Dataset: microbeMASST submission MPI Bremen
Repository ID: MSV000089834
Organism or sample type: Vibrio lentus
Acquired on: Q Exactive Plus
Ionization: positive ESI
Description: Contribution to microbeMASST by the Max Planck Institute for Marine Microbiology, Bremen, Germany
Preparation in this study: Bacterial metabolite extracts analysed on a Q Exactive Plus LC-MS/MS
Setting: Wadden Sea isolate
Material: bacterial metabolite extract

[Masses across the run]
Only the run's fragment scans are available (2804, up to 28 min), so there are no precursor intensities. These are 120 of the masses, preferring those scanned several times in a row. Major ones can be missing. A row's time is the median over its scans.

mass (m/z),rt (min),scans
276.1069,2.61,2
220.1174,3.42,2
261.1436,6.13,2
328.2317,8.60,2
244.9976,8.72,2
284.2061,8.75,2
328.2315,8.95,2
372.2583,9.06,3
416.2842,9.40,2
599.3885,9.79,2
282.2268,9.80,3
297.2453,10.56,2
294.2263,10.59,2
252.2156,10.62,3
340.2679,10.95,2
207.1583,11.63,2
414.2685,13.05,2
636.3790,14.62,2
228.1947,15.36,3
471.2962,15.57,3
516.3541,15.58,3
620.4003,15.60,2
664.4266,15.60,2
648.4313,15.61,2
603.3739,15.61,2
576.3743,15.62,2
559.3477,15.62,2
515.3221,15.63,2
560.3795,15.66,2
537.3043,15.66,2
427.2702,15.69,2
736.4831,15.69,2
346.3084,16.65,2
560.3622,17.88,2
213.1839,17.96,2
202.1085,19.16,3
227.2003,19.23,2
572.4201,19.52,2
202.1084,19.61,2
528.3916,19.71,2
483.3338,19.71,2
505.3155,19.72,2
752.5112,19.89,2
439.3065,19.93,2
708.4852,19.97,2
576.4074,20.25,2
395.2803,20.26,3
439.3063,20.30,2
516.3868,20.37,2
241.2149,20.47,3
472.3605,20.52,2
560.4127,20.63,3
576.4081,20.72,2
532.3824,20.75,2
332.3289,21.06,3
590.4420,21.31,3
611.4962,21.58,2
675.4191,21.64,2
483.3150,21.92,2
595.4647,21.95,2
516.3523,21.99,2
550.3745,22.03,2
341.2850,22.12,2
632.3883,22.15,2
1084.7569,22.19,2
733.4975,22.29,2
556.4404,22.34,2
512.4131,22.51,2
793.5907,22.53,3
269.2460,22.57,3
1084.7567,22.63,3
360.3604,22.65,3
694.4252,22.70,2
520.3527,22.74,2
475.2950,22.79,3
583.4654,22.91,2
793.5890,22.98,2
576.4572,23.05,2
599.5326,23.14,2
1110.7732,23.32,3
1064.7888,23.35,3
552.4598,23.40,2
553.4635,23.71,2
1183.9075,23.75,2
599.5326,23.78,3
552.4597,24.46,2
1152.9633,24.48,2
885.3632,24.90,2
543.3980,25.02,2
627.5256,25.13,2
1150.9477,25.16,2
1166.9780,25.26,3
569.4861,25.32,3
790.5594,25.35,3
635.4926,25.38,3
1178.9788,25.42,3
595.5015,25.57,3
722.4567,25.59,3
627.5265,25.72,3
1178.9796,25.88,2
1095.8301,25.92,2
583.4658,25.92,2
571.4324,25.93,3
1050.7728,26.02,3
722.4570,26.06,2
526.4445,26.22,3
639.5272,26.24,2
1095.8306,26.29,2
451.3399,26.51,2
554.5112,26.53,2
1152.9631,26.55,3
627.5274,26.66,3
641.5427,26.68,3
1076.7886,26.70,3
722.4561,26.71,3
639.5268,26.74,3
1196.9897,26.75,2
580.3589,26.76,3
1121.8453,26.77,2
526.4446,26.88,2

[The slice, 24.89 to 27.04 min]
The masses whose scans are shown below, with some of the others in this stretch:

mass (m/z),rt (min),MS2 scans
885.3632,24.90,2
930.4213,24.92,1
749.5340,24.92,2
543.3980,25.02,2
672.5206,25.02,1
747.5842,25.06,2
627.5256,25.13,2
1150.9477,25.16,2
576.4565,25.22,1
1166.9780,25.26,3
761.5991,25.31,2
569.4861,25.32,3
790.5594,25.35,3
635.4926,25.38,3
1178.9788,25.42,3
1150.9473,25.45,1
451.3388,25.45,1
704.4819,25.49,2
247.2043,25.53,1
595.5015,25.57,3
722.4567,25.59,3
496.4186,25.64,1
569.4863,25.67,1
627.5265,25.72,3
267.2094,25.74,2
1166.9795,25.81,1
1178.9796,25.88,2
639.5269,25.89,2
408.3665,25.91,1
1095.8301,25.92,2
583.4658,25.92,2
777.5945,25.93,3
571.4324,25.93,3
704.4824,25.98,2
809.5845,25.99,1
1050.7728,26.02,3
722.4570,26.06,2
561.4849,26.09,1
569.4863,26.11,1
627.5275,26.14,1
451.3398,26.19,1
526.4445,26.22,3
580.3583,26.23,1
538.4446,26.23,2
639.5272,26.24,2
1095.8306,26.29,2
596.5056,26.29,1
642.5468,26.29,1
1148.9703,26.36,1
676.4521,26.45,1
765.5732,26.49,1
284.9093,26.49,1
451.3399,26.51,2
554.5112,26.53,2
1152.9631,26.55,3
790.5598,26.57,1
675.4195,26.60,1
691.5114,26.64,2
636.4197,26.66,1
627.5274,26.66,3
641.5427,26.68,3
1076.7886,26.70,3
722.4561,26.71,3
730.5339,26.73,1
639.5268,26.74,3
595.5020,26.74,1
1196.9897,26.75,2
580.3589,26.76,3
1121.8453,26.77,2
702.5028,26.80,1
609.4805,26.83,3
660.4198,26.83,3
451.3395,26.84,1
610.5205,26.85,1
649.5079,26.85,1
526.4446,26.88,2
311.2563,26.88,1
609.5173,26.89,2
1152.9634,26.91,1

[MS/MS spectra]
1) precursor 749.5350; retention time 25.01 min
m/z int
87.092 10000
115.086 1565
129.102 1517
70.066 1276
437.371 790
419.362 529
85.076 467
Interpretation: Fragments with one fitting formula: 115.086 C5H11N2O+, 87.092 C4H11N2+, 70.066 C4H8N+.

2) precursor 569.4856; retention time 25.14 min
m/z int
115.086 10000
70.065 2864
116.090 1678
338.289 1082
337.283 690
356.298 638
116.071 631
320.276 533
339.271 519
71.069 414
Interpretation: Ion C33H65N2O5+, likely [M+H]+ of C33H64N2O5; structure open. Confidence 0.96.
Candidates for C33H64N2O5 [M+H]+, with the chance of each:
- CCCCCCCCCCCCC(=O)OC(CCCCCCCCCCCC)CC(=O)NC(CCCN)C(=O)O (in silico) (0.08)
- CCCCCCCCCCCCCC(=O)OC(CCCCCC)CCCCCCC(=O)NC(CCCN)C(=O)O (0.06)
- none of these (0.86)
Annotated peaks:
- 70.065 C4H8N+
- 115.086 C5H11N2O+
- 116.071 C5H10NO2+

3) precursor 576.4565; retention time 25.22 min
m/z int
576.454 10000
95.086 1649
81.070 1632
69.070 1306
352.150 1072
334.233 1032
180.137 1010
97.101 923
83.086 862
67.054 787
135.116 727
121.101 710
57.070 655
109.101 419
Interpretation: Fragments with one fitting formula: 135.116 C10H15+, 121.101 C9H13+, 109.101 C8H13+, 97.101 C7H13+, 95.086 C7H11+, 83.086 C6H11+, 81.070 C6H9+, 69.070 C5H9+, 67.054 C5H7+, 57.070 C4H9+.

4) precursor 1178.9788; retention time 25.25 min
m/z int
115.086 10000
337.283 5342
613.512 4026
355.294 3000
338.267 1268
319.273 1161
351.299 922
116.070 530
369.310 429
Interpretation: Fragments with one fitting formula: 116.070 C5H10NO2+, 115.086 C5H11N2O+.

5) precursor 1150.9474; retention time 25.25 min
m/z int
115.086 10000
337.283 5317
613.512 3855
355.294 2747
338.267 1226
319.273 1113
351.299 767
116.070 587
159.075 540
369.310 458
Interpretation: Fragments with one fitting formula: 116.070 C5H10NO2+, 115.086 C5H11N2O+.

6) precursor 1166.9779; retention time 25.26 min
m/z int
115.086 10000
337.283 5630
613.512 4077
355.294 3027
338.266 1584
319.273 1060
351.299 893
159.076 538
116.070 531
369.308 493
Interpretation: Fragments with one fitting formula: 159.076 C6H11N2O3+, 116.070 C5H10NO2+, 115.086 C5H11N2O+.

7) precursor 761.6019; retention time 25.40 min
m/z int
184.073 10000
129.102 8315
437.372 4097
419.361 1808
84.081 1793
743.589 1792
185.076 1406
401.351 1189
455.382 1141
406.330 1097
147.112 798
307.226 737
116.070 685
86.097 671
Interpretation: Fragments with one fitting formula: 147.112 C6H15N2O2+, 129.102 C6H13N2O+, 116.070 C5H10NO2+, 86.097 C5H12N+, 84.081 C5H10N+.

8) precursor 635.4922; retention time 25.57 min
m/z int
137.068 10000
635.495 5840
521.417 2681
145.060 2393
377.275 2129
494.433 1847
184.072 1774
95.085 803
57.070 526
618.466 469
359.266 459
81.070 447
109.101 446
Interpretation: Ion C35H68N2NaO6+, likely [M+Na]+ of C35H68N2O6; structure open. Confidence 0.71.
Candidates for C35H68N2O6 [M+Na]+, with the chance of each:
- CC(C)CCCCCCCCCC(O)CC(=O)OC(CCCCCCCCCC(C)C)CC(=O)NC(CCCN)C(=O)O (in silico) (0.16)
- none of these (0.84)
Annotated peaks:
- 57.070 C4H9+
- 81.070 C6H9+
- 95.085 C7H11+
- 109.101 C8H13+
- 137.068 C5H10N2NaO+
- 145.060 C5H9N2O3+
- 359.266 C20H36N2NaO2+
- 521.417 C30H58NaO5+ loss of C5H10N2O
- 635.495 C35H68N2NaO6+ (precursor)

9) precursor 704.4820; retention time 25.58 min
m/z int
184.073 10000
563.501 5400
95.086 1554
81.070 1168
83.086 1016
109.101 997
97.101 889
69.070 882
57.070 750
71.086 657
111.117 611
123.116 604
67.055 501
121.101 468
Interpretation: A weak lead: PS 31:0, C37H72NO10P, [M+H-H2O]+. Confidence 0.69.
Annotated peaks:
- 57.070 C4H9+
- 67.055 C5H7+
- 69.070 C5H9+
- 71.086 C5H11+
- 81.070 C6H9+
- 83.086 C6H11+
- 95.086 C7H11+
- 97.101 C7H13+
- 109.101 C8H13+
- 111.117 C8H15+
- 121.101 C9H13+
- 123.116 C9H15+
- 184.073 C5H15NO4P+
- 563.501 C36H67O4+ loss of CH4NO5P

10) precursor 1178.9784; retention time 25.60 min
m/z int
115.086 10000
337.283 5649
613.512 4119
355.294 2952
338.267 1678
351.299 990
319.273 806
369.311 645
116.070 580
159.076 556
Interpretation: Fragments with one fitting formula: 159.076 C6H11N2O3+, 116.070 C5H10NO2+, 115.086 C5H11N2O+.

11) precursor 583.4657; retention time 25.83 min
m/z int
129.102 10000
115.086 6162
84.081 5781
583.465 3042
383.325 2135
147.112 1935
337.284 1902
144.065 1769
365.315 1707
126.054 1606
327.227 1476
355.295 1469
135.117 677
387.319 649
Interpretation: Ion formula probably C33H63N2O6+. Confidence 0.65.
Annotated peaks:
- 84.081 C5H10N+
- 115.086 C5H11N2O+
- 126.054 C6H8NO2+
- 129.102 C6H13N2O+
- 135.117 C10H15+
- 144.065 C6H10NO3+
- 147.112 C6H15N2O2+
- 327.227 C17H31N2O4+
- 337.284 C20H37N2O2+
- 355.295 C20H39N2O3+
- 365.315 C22H41N2O2+
- 583.465 C33H63N2O6+ (precursor)

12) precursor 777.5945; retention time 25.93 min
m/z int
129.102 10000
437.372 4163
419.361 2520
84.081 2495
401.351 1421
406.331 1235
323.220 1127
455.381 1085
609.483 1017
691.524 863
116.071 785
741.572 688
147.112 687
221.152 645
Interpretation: Fragments with one fitting formula: 147.112 C6H15N2O2+, 129.102 C6H13N2O+, 116.071 C5H10NO2+, 84.081 C5H10N+.

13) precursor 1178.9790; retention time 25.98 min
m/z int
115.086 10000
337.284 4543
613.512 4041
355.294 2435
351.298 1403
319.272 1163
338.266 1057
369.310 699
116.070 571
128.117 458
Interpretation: Fragments with one fitting formula: 116.070 C5H10NO2+, 115.086 C5H11N2O+.

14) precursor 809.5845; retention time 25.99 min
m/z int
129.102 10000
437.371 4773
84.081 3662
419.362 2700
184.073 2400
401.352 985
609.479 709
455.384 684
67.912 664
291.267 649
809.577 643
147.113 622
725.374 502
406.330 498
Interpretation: Fragments with one fitting formula: 147.113 C6H15N2O2+, 129.102 C6H13N2O+, 84.081 C5H10N+.

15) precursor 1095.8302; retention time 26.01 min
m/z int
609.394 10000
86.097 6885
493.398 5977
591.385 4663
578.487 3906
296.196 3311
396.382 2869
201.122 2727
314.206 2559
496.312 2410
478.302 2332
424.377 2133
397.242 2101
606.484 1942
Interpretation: Fragments with one fitting formula: 86.097 C5H12N+.

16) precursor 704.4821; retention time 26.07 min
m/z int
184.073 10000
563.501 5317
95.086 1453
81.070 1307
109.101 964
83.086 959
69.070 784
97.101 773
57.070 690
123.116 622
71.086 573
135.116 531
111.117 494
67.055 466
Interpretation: A weak lead: PS 31:0, C37H72NO10P, [M+H-H2O]+. Confidence 0.69.
Annotated peaks:
- 57.070 C4H9+
- 67.055 C5H7+
- 69.070 C5H9+
- 71.086 C5H11+
- 81.070 C6H9+
- 83.086 C6H11+
- 95.086 C7H11+
- 97.101 C7H13+
- 109.101 C8H13+
- 111.117 C8H15+
- 123.116 C9H15+
- 135.116 C10H15+
- 184.073 C5H15NO4P+
- 563.501 C36H67O4+ loss of CH4NO5P

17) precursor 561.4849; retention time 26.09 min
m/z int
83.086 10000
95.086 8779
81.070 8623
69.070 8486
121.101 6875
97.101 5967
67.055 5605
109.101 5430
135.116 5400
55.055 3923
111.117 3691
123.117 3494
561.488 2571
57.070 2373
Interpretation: Ion formula probably C36H65O4+.
Annotated peaks:
- 55.055 C4H7+
- 57.070 C4H9+
- 67.055 C5H7+
- 69.070 C5H9+
- 81.070 C6H9+
- 83.086 C6H11+
- 95.086 C7H11+
- 97.101 C7H13+
- 109.101 C8H13+
- 111.117 C8H15+
- 121.101 C9H13+
- 123.117 C9H15+
- 135.116 C10H15+
- 561.488 C36H65O4+ (precursor)

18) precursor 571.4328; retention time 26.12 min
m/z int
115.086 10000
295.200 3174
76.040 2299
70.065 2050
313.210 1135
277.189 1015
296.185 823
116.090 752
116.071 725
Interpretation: Fragments with one fitting formula: 116.071 C5H10NO2+, 115.086 C5H11N2O+, 76.040 C2H6NO2+, 70.065 C4H8N+.

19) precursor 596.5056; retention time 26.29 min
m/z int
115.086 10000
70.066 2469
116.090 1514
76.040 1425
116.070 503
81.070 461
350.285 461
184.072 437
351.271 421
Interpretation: [M+H]+ of C35H66N2O5; a weak lead is CCCCCCC=CCCCCCCCC(=O)OC(CCCCCC)CCCCCCC(=O)NC(CCCN)C(=O)O or something close to it. The selected precursor is its M+1 isotope peak. Confidence 0.50.

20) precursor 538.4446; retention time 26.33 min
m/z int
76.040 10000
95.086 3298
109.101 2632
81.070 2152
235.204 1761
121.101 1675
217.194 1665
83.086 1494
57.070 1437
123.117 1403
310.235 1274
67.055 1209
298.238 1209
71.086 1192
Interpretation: [M+H]+ of C32H59NO5; a weak lead is CCCCCC=CCCCCCCCC(=O)OC(CCCCCCC)CCCCCCC(=O)NCC(=O)O or something close to it. Confidence 0.51.
Annotated peaks:
- 57.070 C4H9+
- 67.055 C5H7+
- 71.086 C5H11+
- 76.040 C2H6NO2+
- 81.070 C6H9+
- 83.086 C6H11+
- 95.086 C7H11+
- 109.101 C8H13+
- 121.101 C9H13+
- 123.117 C9H15+
- 217.194 C16H25+
- 298.238 C17H32NO3+

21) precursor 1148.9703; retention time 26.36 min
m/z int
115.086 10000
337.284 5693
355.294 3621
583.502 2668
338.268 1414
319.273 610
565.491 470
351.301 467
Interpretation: Ion C68H130N3O10+, likely [2M+NH4]+ of C34H63NO5; structure open. This ion alone may not settle the call. Confidence 0.82.
Annotated peaks:
- 115.086 C5H11N2O+
- 319.273 C20H35N2O+
- 337.284 C20H37N2O2+
- 338.268 C20H36NO3+
- 351.301 C21H39N2O2+
- 355.294 C20H39N2O3+

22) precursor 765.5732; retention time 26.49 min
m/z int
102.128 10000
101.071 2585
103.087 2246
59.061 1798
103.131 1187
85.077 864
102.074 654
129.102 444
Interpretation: Fragments with one fitting formula: 103.087 C4H11N2O+, 102.128 C6H16N+, 101.071 C4H9N2O+.

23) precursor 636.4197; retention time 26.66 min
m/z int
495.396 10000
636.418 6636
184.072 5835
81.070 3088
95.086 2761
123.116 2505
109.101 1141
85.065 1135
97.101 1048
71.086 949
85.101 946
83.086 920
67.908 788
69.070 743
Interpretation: Candidate ion formulas, none certain: C32H63NO9P+ 0.51. Top candidate: [M+H]+ of C32H62NO9P. Under C32H63NO9P+: peaks explained: 495.396 C30H56O3P+, 184.072 C5H15NO4P+, 123.116 C9H15+, 109.101 C8H13+, 97.101 C7H13+, 95.086 C7H11+, 85.101 C6H13+, 85.065 C5H9O+, 83.086 C6H11+, 81.070 C6H9+, 71.086 C5H11+, 69.070 C5H9+.

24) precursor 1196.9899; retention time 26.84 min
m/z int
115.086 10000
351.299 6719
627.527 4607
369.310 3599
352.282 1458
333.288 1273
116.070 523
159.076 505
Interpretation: Fragments with one fitting formula: 159.076 C6H11N2O3+, 116.070 C5H10NO2+, 115.086 C5H11N2O+.

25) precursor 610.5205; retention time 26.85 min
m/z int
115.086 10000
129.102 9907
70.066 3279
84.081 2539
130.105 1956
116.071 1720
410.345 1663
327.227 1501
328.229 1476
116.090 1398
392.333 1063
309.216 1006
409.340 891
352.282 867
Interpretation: [M+H]+ of C36H68N2O5; a weak lead is CCCCC=CCCCCCCCC(=O)OC(CCCCCCCC)CCCCCCCC(=O)NC(CCCN)C(=O)O or something close to it. The selected precursor is its M+1 isotope peak. Confidence 0.51.

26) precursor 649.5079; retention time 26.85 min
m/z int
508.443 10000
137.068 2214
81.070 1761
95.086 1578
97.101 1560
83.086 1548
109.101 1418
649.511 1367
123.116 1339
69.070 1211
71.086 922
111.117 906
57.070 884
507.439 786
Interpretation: Ion formula probably C36H70N2NaO6+. This ion alone may not settle the call. Confidence 0.63.
Annotated peaks:
- 57.070 C4H9+
- 69.070 C5H9+
- 71.086 C5H11+
- 81.070 C6H9+
- 83.086 C6H11+
- 95.086 C7H11+
- 97.101 C7H13+
- 109.101 C8H13+
- 111.117 C8H15+
- 123.116 C9H15+
- 137.068 C5H10N2NaO+
- 649.511 C36H70N2NaO6+ (precursor)

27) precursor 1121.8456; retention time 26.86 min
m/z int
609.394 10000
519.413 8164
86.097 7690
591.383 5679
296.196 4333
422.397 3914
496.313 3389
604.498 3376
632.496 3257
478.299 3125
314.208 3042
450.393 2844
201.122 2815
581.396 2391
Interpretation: Fragments with one fitting formula: 86.097 C5H12N+.

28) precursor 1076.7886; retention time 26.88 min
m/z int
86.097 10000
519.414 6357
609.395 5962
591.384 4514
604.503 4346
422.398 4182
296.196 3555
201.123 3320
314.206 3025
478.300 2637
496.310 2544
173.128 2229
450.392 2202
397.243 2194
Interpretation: Fragments with one fitting formula: 86.097 C5H12N+.

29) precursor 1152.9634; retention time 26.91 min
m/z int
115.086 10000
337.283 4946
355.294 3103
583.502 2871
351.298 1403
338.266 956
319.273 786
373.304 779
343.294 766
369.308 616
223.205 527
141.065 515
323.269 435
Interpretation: Fragments with one fitting formula: 141.065 C6H9N2O2+, 115.086 C5H11N2O+.

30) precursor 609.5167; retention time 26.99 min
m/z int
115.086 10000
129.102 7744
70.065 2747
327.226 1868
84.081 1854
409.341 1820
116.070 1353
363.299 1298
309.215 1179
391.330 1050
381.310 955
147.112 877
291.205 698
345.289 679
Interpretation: [M+H]+ of C36H68N2O5; a weak lead is CCCCC=CCCCCCCCC(=O)OC(CCCCCCCC)CCCCCCCC(=O)NC(CCCN)C(=O)O or something close to it. Confidence 0.51. Class: Carboxylic acids and derivatives.
Annotated peaks:
- 70.065 C4H8N+
- 84.081 C5H10N+
- 115.086 C5H11N2O+
- 116.070 C5H10NO2+
- 129.102 C6H13N2O+
- 147.112 C6H15N2O2+
- 291.205 C17H27N2O2+
- 327.226 C17H31N2O4+
- 363.299 C22H39N2O2+
- 381.310 C22H41N2O3+
- 391.330 C24H43N2O2+
- 409.341 C24H45N2O3+

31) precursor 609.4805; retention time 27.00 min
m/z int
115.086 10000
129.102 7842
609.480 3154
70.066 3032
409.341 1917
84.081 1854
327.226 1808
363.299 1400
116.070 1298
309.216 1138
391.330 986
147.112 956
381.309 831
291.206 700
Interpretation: Ion C35H65N2O6+, likely [M+H]+ of C35H64N2O6; structure open. Confidence 0.77.
Annotated peaks:
- 70.066 C4H8N+
- 84.081 C5H10N+
- 115.086 C5H11N2O+
- 116.070 C5H10NO2+
- 129.102 C6H13N2O+
- 147.112 C6H15N2O2+
- 291.206 C17H27N2O2+
- 309.216 C17H29N2O3+
- 327.226 C17H31N2O4+
- 363.299 C22H39N2O2+
- 381.309 C22H41N2O3+
- 391.330 C24H43N2O2+
- 409.341 C24H45N2O3+
- 609.480 C35H65N2O6+ (precursor)

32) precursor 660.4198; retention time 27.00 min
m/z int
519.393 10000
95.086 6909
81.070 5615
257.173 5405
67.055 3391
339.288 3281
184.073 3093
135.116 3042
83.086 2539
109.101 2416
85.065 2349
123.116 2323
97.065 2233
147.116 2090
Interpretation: Ion formula probably C34H63NO9P+. Confidence 0.71.
Annotated peaks:
- 67.055 C5H7+
- 81.070 C6H9+
- 83.086 C6H11+
- 85.065 C5H9O+
- 95.086 C7H11+
- 97.065 C6H9O+
- 109.101 C8H13+
- 123.116 C9H15+
- 135.116 C10H15+
- 147.116 C11H15+
- 184.073 C5H15NO4P+
- 339.288 C21H39O3+
- 519.393 C32H56O3P+ loss of C2H7NO6

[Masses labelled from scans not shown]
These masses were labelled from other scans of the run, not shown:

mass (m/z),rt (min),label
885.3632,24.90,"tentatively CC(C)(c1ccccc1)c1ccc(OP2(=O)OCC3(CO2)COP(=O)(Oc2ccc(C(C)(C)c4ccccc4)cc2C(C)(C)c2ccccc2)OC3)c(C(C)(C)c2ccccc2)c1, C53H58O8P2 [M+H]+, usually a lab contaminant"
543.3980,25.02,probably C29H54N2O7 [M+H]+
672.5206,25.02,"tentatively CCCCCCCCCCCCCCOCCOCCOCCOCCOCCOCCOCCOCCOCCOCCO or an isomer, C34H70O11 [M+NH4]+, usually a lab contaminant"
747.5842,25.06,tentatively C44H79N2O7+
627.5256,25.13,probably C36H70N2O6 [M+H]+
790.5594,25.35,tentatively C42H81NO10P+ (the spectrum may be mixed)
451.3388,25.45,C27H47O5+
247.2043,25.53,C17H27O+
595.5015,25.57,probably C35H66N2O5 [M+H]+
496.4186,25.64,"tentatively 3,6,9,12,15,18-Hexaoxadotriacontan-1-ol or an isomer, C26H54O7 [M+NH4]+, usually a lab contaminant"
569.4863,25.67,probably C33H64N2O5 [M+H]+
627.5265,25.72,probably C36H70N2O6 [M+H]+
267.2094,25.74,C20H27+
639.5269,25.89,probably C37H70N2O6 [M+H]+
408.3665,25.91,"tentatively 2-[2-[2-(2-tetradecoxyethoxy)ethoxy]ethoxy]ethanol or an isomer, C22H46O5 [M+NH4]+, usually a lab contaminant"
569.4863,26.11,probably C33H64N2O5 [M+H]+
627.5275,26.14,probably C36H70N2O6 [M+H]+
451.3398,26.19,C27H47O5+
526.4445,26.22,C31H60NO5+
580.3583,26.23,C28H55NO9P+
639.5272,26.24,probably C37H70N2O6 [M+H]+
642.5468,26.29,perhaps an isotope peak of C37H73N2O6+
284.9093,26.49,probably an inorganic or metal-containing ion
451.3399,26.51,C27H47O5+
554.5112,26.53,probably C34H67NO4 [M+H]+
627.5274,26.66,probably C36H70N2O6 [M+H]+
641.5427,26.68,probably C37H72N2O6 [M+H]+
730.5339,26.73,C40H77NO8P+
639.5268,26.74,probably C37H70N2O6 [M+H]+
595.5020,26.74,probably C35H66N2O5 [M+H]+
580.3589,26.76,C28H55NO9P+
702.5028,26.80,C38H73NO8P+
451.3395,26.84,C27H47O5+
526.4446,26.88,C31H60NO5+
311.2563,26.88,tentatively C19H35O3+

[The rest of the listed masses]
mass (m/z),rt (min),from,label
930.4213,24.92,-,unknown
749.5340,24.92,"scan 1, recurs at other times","unknown (perhaps background, or a peak's tail)"
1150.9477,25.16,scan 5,unknown
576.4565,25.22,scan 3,unknown
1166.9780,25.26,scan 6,unknown
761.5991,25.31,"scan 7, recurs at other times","unknown (perhaps background, or a peak's tail)"
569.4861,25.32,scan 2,probably C33H64N2O5 [M+H]+
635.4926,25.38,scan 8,probably C35H68N2O6 [M+Na]+
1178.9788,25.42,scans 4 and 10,unknown
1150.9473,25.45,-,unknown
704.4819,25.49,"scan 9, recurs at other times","tentatively PS 31:0, C37H72NO10P [M+H-H2O]+ (perhaps background, or a peak's tail)"
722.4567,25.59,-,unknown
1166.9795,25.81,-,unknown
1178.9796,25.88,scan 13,unknown
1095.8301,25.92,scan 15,unknown
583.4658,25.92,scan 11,tentatively C33H63N2O6+
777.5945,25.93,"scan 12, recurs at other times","unknown (perhaps background, or a peak's tail)"
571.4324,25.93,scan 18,unknown
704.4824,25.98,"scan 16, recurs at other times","tentatively PS 31:0, C37H72NO10P [M+H-H2O]+ (perhaps background, or a peak's tail)"
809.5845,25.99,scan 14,unknown
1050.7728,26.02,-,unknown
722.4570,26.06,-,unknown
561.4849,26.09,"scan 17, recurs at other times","tentatively C36H65O4+ (perhaps background, or a peak's tail)"
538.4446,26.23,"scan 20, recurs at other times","tentatively CCCCCC=CCCCCCCCC(=O)OC(CCCCCCC)CCCCCCC(=O)NCC(=O)O or an isomer, C32H59NO5 [M+H]+ (perhaps background, or a peak's tail)"
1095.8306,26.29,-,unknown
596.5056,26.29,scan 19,perhaps an isotope peak of C35H67N2O5+
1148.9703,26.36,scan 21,probably C34H63NO5 [2M+NH4]+
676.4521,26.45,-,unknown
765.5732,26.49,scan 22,unknown
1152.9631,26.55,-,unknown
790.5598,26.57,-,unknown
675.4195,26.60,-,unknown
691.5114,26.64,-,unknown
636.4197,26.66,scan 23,unknown
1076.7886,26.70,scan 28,unknown
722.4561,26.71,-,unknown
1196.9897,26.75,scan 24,unknown
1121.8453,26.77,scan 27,unknown
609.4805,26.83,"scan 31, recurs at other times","probably C35H64N2O6 [M+H]+ (perhaps background, or a peak's tail)"
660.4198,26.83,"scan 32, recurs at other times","tentatively C34H63NO9P+ (perhaps background, or a peak's tail)"
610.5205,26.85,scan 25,perhaps an isotope peak of C36H69N2O5+
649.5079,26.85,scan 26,tentatively C36H70N2NaO6+
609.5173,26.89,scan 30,"tentatively CCCCC=CCCCCCCCC(=O)OC(CCCCCCCC)CCCCCCCC(=O)NC(CCCN)C(=O)O or an isomer, C36H68N2O5 [M+H]+"
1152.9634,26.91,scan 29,unknown